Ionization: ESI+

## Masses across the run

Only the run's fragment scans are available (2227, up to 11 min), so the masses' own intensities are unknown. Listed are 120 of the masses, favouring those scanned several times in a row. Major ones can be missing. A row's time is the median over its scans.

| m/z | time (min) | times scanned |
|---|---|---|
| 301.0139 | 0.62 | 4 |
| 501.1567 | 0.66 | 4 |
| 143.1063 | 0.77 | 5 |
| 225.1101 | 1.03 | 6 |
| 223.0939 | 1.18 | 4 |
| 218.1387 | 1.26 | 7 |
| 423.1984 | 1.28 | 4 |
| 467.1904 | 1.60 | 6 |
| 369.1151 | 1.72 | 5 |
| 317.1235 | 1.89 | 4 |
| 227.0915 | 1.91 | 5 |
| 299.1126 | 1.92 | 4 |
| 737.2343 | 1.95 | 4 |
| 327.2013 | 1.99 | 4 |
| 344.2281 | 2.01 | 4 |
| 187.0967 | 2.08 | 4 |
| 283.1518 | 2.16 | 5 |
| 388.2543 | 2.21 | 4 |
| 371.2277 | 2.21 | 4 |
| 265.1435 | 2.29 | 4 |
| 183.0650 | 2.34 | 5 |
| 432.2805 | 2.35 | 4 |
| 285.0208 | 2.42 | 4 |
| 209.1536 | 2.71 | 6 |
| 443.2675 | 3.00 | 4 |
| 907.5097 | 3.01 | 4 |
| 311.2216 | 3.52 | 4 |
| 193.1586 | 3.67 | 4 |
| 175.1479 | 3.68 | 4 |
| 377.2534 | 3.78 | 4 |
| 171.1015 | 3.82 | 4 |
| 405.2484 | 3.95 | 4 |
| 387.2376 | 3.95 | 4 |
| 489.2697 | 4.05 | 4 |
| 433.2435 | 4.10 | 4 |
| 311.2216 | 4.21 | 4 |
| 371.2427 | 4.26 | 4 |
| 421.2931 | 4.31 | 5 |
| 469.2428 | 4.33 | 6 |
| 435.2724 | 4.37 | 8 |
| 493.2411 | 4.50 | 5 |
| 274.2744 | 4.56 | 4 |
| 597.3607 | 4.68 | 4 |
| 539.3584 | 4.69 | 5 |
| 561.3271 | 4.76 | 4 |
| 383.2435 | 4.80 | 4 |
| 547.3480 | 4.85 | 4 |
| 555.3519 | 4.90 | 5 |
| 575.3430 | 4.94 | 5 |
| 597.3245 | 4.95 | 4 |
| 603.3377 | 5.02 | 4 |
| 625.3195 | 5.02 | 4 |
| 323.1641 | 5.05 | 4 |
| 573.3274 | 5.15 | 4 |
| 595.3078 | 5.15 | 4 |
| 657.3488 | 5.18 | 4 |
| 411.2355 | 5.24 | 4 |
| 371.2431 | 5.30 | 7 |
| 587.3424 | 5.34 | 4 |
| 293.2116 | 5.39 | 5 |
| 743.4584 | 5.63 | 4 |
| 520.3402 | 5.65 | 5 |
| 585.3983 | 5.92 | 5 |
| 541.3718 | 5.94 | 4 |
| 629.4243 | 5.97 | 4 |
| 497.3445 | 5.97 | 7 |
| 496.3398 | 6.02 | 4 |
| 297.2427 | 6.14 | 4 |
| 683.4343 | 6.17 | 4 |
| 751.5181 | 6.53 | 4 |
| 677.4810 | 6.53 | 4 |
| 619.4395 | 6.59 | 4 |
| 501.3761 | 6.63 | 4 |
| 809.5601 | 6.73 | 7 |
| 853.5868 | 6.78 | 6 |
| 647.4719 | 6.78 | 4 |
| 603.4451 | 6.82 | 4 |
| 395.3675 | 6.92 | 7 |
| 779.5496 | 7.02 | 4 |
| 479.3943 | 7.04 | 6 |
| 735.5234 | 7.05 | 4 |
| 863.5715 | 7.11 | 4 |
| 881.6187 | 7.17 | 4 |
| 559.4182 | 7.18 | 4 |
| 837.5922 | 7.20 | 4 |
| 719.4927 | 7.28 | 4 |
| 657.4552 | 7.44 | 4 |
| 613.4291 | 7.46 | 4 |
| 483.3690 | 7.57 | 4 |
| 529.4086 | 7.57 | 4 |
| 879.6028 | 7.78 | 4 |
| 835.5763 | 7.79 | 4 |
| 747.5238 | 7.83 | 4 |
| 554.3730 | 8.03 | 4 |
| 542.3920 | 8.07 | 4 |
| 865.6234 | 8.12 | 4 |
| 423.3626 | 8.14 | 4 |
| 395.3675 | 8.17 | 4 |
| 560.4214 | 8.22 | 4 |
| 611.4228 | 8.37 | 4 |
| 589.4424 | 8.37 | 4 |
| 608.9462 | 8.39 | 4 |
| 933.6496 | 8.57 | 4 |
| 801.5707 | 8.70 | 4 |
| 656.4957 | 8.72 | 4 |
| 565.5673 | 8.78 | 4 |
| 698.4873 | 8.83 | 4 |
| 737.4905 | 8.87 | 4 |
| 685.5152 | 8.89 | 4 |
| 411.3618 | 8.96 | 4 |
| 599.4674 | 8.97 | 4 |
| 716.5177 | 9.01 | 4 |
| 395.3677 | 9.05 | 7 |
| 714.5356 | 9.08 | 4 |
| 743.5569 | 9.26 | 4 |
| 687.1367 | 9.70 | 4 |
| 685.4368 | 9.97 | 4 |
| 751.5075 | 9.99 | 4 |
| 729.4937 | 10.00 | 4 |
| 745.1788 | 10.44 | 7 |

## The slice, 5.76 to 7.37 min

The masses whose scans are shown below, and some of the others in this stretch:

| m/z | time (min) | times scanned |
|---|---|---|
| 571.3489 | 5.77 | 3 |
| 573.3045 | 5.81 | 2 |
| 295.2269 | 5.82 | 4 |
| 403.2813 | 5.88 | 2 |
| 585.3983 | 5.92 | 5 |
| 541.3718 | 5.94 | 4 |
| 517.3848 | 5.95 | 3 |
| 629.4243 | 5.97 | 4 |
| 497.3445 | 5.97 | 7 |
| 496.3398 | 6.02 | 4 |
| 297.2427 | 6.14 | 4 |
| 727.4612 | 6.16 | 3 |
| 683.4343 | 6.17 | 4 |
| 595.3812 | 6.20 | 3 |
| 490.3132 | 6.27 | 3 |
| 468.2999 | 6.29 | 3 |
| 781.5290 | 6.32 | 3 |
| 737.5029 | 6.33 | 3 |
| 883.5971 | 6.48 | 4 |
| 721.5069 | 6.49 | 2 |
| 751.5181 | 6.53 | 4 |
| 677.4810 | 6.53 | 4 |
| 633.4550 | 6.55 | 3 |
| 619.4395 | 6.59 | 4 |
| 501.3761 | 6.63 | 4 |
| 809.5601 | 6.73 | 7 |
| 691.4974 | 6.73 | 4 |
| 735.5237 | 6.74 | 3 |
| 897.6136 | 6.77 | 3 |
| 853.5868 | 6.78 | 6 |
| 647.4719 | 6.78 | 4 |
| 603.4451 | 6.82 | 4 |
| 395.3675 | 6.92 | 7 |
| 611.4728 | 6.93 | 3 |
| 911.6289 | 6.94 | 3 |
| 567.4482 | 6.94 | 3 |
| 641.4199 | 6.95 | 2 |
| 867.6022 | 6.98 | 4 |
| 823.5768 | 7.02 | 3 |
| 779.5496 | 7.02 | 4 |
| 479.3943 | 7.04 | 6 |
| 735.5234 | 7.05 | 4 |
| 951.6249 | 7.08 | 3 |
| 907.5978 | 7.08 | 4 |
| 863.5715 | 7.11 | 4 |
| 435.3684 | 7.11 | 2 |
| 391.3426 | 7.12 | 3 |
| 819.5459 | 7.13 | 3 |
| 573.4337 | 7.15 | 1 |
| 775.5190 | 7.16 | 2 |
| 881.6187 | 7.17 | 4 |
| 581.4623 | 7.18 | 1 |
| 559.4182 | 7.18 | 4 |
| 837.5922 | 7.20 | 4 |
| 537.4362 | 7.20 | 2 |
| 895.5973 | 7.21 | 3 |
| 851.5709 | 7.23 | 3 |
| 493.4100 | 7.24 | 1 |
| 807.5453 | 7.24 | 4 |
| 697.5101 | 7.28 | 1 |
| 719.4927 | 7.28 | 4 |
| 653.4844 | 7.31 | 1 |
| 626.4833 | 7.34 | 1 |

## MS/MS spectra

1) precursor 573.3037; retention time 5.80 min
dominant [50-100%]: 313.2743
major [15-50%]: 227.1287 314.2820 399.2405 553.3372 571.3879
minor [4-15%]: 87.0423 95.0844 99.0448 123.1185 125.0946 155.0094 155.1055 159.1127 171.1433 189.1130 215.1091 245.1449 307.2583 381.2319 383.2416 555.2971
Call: Tentative composition C25H50O12P+. This scan alone may not settle the call.

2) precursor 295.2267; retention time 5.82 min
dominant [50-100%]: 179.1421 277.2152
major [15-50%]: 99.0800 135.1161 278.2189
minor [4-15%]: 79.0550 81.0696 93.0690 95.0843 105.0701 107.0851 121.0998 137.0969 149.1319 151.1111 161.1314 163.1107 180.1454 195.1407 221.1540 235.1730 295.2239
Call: The precursor loses H2O (water) to 277.2152. C18H30O3, seen as [M+H]+: FA 18:3;O.

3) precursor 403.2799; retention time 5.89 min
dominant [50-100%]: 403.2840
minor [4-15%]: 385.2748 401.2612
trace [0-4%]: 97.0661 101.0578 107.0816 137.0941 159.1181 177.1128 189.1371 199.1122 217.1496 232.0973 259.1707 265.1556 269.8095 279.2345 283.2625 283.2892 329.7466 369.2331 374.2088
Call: Low-mass fragments fit 107.0816 C3H11N2O2+.

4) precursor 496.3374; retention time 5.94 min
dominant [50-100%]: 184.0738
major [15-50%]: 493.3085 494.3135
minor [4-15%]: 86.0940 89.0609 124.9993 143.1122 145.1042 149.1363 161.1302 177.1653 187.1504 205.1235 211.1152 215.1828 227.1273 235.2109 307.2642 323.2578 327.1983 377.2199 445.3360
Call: Ion formula C24H51NO7P+; adduct and structure open. This scan alone may not settle the call.

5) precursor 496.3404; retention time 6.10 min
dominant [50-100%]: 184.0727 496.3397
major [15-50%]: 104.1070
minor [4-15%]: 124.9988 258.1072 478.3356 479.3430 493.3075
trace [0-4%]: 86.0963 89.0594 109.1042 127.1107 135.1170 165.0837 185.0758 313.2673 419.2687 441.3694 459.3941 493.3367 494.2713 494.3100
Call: Assigned ions: 184.0727 C5H15NO4P+, 104.1070 C5H14NO+. LPC 16:0, C24H50NO7P, [M+H]+; lysophosphatidylcholine by its class-specific fragments.

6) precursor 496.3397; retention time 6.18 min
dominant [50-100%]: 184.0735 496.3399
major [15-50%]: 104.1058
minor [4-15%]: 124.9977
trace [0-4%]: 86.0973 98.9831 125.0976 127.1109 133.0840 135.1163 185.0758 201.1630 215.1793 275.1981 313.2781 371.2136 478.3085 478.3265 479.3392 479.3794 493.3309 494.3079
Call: Peaks explained: 478.3265 C24H49NO6P+, 184.0735 C5H15NO4P+, 104.1058 C5H14NO+. Fragments are those of a lysophosphatidylcholine. Mass fits LPC 16:0, C24H50NO7P, as [M+H]+.

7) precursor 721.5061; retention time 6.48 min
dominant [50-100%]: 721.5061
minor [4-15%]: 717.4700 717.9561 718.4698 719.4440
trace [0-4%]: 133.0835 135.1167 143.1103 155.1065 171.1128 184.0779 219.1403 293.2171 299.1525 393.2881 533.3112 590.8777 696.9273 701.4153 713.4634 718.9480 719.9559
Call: Low-mass fragments fit 171.1128 C8H15N2O2+, 155.1065 C9H15O2+, 135.1167 C10H15+.

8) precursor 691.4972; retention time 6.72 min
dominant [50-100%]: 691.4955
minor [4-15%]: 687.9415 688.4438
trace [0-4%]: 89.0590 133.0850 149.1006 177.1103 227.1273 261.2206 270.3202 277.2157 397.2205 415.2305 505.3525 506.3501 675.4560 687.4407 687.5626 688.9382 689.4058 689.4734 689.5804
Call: Low-mass fragments fit 89.0590 C4H9O2+.

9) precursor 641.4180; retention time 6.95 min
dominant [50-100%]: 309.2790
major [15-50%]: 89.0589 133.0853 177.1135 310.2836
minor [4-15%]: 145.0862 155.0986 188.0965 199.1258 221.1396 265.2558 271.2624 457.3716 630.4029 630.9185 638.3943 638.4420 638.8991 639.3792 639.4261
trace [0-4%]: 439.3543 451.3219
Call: Low-mass fragments fit 133.0853 C6H13O3+, 89.0589 C4H9O2+. Commonly read as 133.0853 (polyethylene glycol unit), 89.0589 (polyethylene glycol unit), though other structures fit.

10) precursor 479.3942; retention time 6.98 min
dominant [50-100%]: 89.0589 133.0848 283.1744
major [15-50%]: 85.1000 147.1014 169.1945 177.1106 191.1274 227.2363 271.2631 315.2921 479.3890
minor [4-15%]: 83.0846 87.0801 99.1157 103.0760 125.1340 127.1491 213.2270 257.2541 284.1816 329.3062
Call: Likely formula C26H54O7 ([M+H]+, ion C26H55O7+). Estimated probability 0.91. Class: Organooxygen compounds.
Candidates for C26H54O7 [M+H]+, with the chance of each: 0.26 3,6,9,12,15,18-Hexaoxadotriacontan-1-ol, CCCCCCCCCCCCCCOCCOCCOCCOCCOCCOCCO; 0.08 CCCCCCCCCCCCCOCCOCCOCCOCCOCCOCCOC; 0.66 not listed

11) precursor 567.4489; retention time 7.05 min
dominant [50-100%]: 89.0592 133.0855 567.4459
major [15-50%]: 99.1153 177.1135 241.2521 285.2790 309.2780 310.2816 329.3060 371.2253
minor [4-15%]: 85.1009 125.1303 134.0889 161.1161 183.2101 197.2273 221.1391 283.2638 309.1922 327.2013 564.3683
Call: Fragments: 371.2253 C16H35O9+, 309.2780 C20H37O2+, 133.0855 C6H13O3+, 89.0592 C4H9O2+. Likely formula C30H62O9 ([M+H]+, ion C30H63O9+). Estimated probability 0.93. Class: Organooxygen compounds.
Candidates for C30H62O9 [M+H]+, with the chance of each: 0.49 CCCCCCCCCCCCCCOCCOCCOCCOCCOCCOCCOCCOCCO; 0.51 not listed

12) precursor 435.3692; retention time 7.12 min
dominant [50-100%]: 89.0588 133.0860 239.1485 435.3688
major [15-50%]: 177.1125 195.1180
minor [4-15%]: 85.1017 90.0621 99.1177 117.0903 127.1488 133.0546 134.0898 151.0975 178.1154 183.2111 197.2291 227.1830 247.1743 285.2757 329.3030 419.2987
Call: Likely formula C24H50O6 ([M+H]+, ion C24H51O6+). Estimated probability 0.95. Class: Organooxygen compounds.
Candidates for C24H50O6 [M+H]+, with the chance of each: 0.47 CCCCCCCCCCCCCCOCCOCCOCCOCCOCCO; 0.53 not listed

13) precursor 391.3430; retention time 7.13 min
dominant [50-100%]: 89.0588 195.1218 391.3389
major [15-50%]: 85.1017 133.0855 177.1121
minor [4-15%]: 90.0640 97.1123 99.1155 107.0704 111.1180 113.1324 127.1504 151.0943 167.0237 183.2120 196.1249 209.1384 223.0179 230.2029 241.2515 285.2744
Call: Fragment formulas: 241.2515 C16H33O+, 209.1384 C9H21O5+, 195.1218 C8H19O5+, 113.1324 C8H17+, 107.0704 C4H11O3+, 85.1017 C6H13+. Likely formula C22H46O5 ([M+H]+, ion C22H47O5+). Estimated probability 0.96.
Candidates for C22H46O5 [M+H]+, with the chance of each: 0.48 2-[2-[2-(2-tetradecoxyethoxy)ethoxy]ethoxy]ethanol, CCCCCCCCCCCCCCOCCOCCOCCOCCO; 0.52 not listed

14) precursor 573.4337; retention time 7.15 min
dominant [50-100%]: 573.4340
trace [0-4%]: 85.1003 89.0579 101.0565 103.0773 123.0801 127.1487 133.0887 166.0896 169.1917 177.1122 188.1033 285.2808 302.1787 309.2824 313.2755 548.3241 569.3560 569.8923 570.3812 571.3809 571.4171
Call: Low-mass fragments fit 123.0801 C8H11O+, 85.1003 C6H13+.

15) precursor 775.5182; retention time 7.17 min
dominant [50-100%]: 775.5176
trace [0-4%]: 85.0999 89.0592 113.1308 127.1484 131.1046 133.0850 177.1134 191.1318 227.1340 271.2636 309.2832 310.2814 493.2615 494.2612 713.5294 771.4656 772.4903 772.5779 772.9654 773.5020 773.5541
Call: Low-mass fragments fit 127.1484 C9H19+, 89.0592 C4H9O2+. Commonly read as 89.0592 (polyethylene glycol unit), though other structures fit.

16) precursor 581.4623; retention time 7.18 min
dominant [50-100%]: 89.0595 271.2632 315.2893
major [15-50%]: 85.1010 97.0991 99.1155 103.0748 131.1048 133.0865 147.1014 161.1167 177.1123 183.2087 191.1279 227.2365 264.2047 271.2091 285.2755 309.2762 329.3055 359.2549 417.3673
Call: Assigned ions: 315.2893 C19H39O3+, 271.2632 C17H35O2+. Likely formula C31H64O9 ([M+H]+, ion C31H65O9+). Estimated probability 0.80. Class: Organooxygen compounds.

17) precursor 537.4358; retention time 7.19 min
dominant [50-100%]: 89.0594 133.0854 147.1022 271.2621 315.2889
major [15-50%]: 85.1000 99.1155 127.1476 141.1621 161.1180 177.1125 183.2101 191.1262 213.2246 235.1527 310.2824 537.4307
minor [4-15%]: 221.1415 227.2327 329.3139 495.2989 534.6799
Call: Tentative composition C29H61O8+. Another ion of the same compound would help confirm this. Estimated probability 0.63.

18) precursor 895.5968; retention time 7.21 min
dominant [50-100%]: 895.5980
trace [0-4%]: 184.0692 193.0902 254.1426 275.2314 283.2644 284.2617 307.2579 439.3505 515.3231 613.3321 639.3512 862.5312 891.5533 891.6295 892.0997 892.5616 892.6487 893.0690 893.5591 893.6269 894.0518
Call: Tentative composition C44H88NaO16+. Another ion of the same compound would help confirm this.

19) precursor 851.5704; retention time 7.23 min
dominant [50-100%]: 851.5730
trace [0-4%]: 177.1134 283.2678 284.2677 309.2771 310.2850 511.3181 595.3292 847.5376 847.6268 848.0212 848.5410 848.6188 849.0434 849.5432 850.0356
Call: Tentative composition C42H84NaO15+. Another ion of the same compound would help confirm this.

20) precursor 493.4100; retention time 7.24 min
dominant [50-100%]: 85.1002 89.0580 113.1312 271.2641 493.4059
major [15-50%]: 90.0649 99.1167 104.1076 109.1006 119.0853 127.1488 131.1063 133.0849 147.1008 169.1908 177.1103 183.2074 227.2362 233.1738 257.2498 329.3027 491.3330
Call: Assigned product ions: 131.1063 C7H15O2+, 113.1312 C8H17+, 109.1006 C8H13+, 85.1002 C6H13+. Likely formula C27H56O7 ([M+H]+, ion C27H57O7+).

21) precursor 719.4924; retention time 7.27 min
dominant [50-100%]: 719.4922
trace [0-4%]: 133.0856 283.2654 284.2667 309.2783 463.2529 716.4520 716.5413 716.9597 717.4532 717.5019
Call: Tentative composition C36H72NaO12+. This scan alone may not settle the call.

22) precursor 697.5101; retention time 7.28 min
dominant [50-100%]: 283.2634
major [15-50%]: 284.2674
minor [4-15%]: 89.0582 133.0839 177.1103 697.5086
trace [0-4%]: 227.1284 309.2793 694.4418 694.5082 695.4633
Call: Tentative composition C36H73O12+. Another ion of the same compound would help confirm this. Estimated probability 0.80.

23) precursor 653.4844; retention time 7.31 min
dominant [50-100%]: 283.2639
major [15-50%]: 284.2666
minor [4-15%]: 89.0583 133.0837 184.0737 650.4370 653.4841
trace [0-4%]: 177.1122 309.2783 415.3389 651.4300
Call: Tentative composition C34H69O11+. This scan alone may not settle the call.

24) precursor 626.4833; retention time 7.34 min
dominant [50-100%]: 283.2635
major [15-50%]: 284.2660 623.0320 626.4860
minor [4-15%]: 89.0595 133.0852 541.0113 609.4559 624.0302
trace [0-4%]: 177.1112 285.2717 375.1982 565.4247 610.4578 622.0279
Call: Precursor loses NH3 to 609.4559. [M+NH4]+ of C32H64O10; a weak lead is CCCCCCCCCCCCCCCC(=O)OCCOCCOCCOCCOCCOCCOCCOCCO or something close to it. Estimated probability 0.70. Class: Fatty Acyls.

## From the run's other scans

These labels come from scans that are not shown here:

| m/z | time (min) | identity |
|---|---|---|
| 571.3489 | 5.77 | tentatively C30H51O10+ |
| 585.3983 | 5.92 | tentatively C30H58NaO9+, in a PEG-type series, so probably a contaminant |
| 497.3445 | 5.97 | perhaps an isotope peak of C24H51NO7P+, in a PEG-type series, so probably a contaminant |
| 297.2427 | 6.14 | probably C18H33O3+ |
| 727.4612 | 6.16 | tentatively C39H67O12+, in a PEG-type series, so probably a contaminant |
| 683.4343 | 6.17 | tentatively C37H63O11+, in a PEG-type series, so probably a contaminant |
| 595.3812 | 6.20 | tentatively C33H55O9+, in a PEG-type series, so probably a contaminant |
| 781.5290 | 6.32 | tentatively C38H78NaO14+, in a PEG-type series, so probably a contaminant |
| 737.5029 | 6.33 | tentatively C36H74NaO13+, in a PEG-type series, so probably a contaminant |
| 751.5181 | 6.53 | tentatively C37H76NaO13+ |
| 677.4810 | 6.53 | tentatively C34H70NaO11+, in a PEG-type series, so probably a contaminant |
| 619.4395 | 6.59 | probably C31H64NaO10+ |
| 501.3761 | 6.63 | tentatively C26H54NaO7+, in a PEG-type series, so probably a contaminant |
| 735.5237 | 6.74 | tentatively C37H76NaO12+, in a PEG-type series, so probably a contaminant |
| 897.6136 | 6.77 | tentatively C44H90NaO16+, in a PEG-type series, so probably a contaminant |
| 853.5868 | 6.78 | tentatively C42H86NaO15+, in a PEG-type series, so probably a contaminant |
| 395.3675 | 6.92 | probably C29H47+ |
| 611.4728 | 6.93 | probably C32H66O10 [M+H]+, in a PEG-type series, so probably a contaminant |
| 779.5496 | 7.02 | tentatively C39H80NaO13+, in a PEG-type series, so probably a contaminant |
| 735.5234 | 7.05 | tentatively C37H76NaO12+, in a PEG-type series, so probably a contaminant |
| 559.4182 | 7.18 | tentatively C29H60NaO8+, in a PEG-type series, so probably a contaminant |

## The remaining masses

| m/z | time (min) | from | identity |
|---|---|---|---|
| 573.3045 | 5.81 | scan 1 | tentatively C25H50O12P+ |
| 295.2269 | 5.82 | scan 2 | putatively FA 18:3;O, C18H30O3 [M+H]+ |
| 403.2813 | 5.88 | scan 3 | no label |
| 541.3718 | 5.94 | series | likely a PEG-type polymer or detergent, one of a series with steps of C2H4O |
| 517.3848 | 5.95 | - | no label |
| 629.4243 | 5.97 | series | likely a PEG-type polymer or detergent, one of a series with steps of C2H4O |
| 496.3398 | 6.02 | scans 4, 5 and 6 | LPC 16:0, C24H50NO7P [M+H]+ |
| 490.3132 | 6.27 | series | likely a PEG-type polymer or detergent, one of a series with steps of C2H4O |
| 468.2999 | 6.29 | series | likely a PEG-type polymer or detergent, one of a series with steps of C2H4O |
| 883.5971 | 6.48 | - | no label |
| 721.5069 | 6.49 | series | likely a PEG-type polymer or detergent, one of a series with steps of C2H4O |
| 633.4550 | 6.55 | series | likely a PEG-type polymer or detergent, one of a series with steps of C2H4O |
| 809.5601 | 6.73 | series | likely a PEG-type polymer or detergent, one of a series with steps of C2H4O |
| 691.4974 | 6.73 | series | likely a PEG-type polymer or detergent, one of a series with steps of C2H4O |
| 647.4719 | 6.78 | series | likely a PEG-type polymer or detergent, one of a series with steps of C2H4O |
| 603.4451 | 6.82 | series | likely a PEG-type polymer or detergent, one of a series with steps of C2H4O |
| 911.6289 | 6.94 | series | likely a PEG-type polymer or detergent, one of a series with steps of C2H4O |
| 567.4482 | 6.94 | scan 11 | probably C30H62O9 [M+H]+, in a PEG-type series, so probably a contaminant |
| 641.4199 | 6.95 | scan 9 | no label |
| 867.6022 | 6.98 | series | likely a PEG-type polymer or detergent, one of a series with steps of C2H4O |
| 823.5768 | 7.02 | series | likely a PEG-type polymer or detergent, one of a series with steps of C2H4O |
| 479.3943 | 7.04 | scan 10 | probably C26H54O7 [M+H]+, in a PEG-type series, so probably a contaminant |
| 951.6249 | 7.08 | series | likely a PEG-type polymer or detergent, one of a series with steps of C2H4O |
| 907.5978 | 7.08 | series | likely a PEG-type polymer or detergent, one of a series with steps of C2H4O |
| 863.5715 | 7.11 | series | likely a PEG-type polymer or detergent, one of a series with steps of C2H4O |
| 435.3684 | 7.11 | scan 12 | probably C24H50O6 [M+H]+, in a PEG-type series, so probably a contaminant |
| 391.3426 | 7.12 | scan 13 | probably C22H46O5 [M+H]+, in a PEG-type series, so probably a contaminant |
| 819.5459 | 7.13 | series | likely a PEG-type polymer or detergent, one of a series with steps of C2H4O |
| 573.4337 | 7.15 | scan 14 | no label |
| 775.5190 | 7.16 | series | likely a PEG-type polymer or detergent, one of a series with steps of C2H4O |
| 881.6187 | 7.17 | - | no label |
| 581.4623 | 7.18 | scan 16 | probably C31H64O9 [M+H]+ |
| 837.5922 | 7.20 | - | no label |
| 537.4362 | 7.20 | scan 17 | tentatively C29H61O8+ |
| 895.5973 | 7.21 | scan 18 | tentatively C44H88NaO16+ |
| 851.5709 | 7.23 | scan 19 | tentatively C42H84NaO15+ |
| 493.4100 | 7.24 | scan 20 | probably C27H56O7 [M+H]+ |
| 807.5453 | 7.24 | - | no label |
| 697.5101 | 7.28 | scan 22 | tentatively C36H73O12+ |
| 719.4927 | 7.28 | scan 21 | tentatively C36H72NaO12+ |
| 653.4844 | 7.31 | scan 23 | tentatively C34H69O11+ |
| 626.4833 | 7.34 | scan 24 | tentatively CCCCCCCCCCCCCCCC(=O)OCCOCCOCCOCCOCCOCCOCCOCCO or an isomer, C32H64O10 [M+NH4]+, usually a lab contaminant |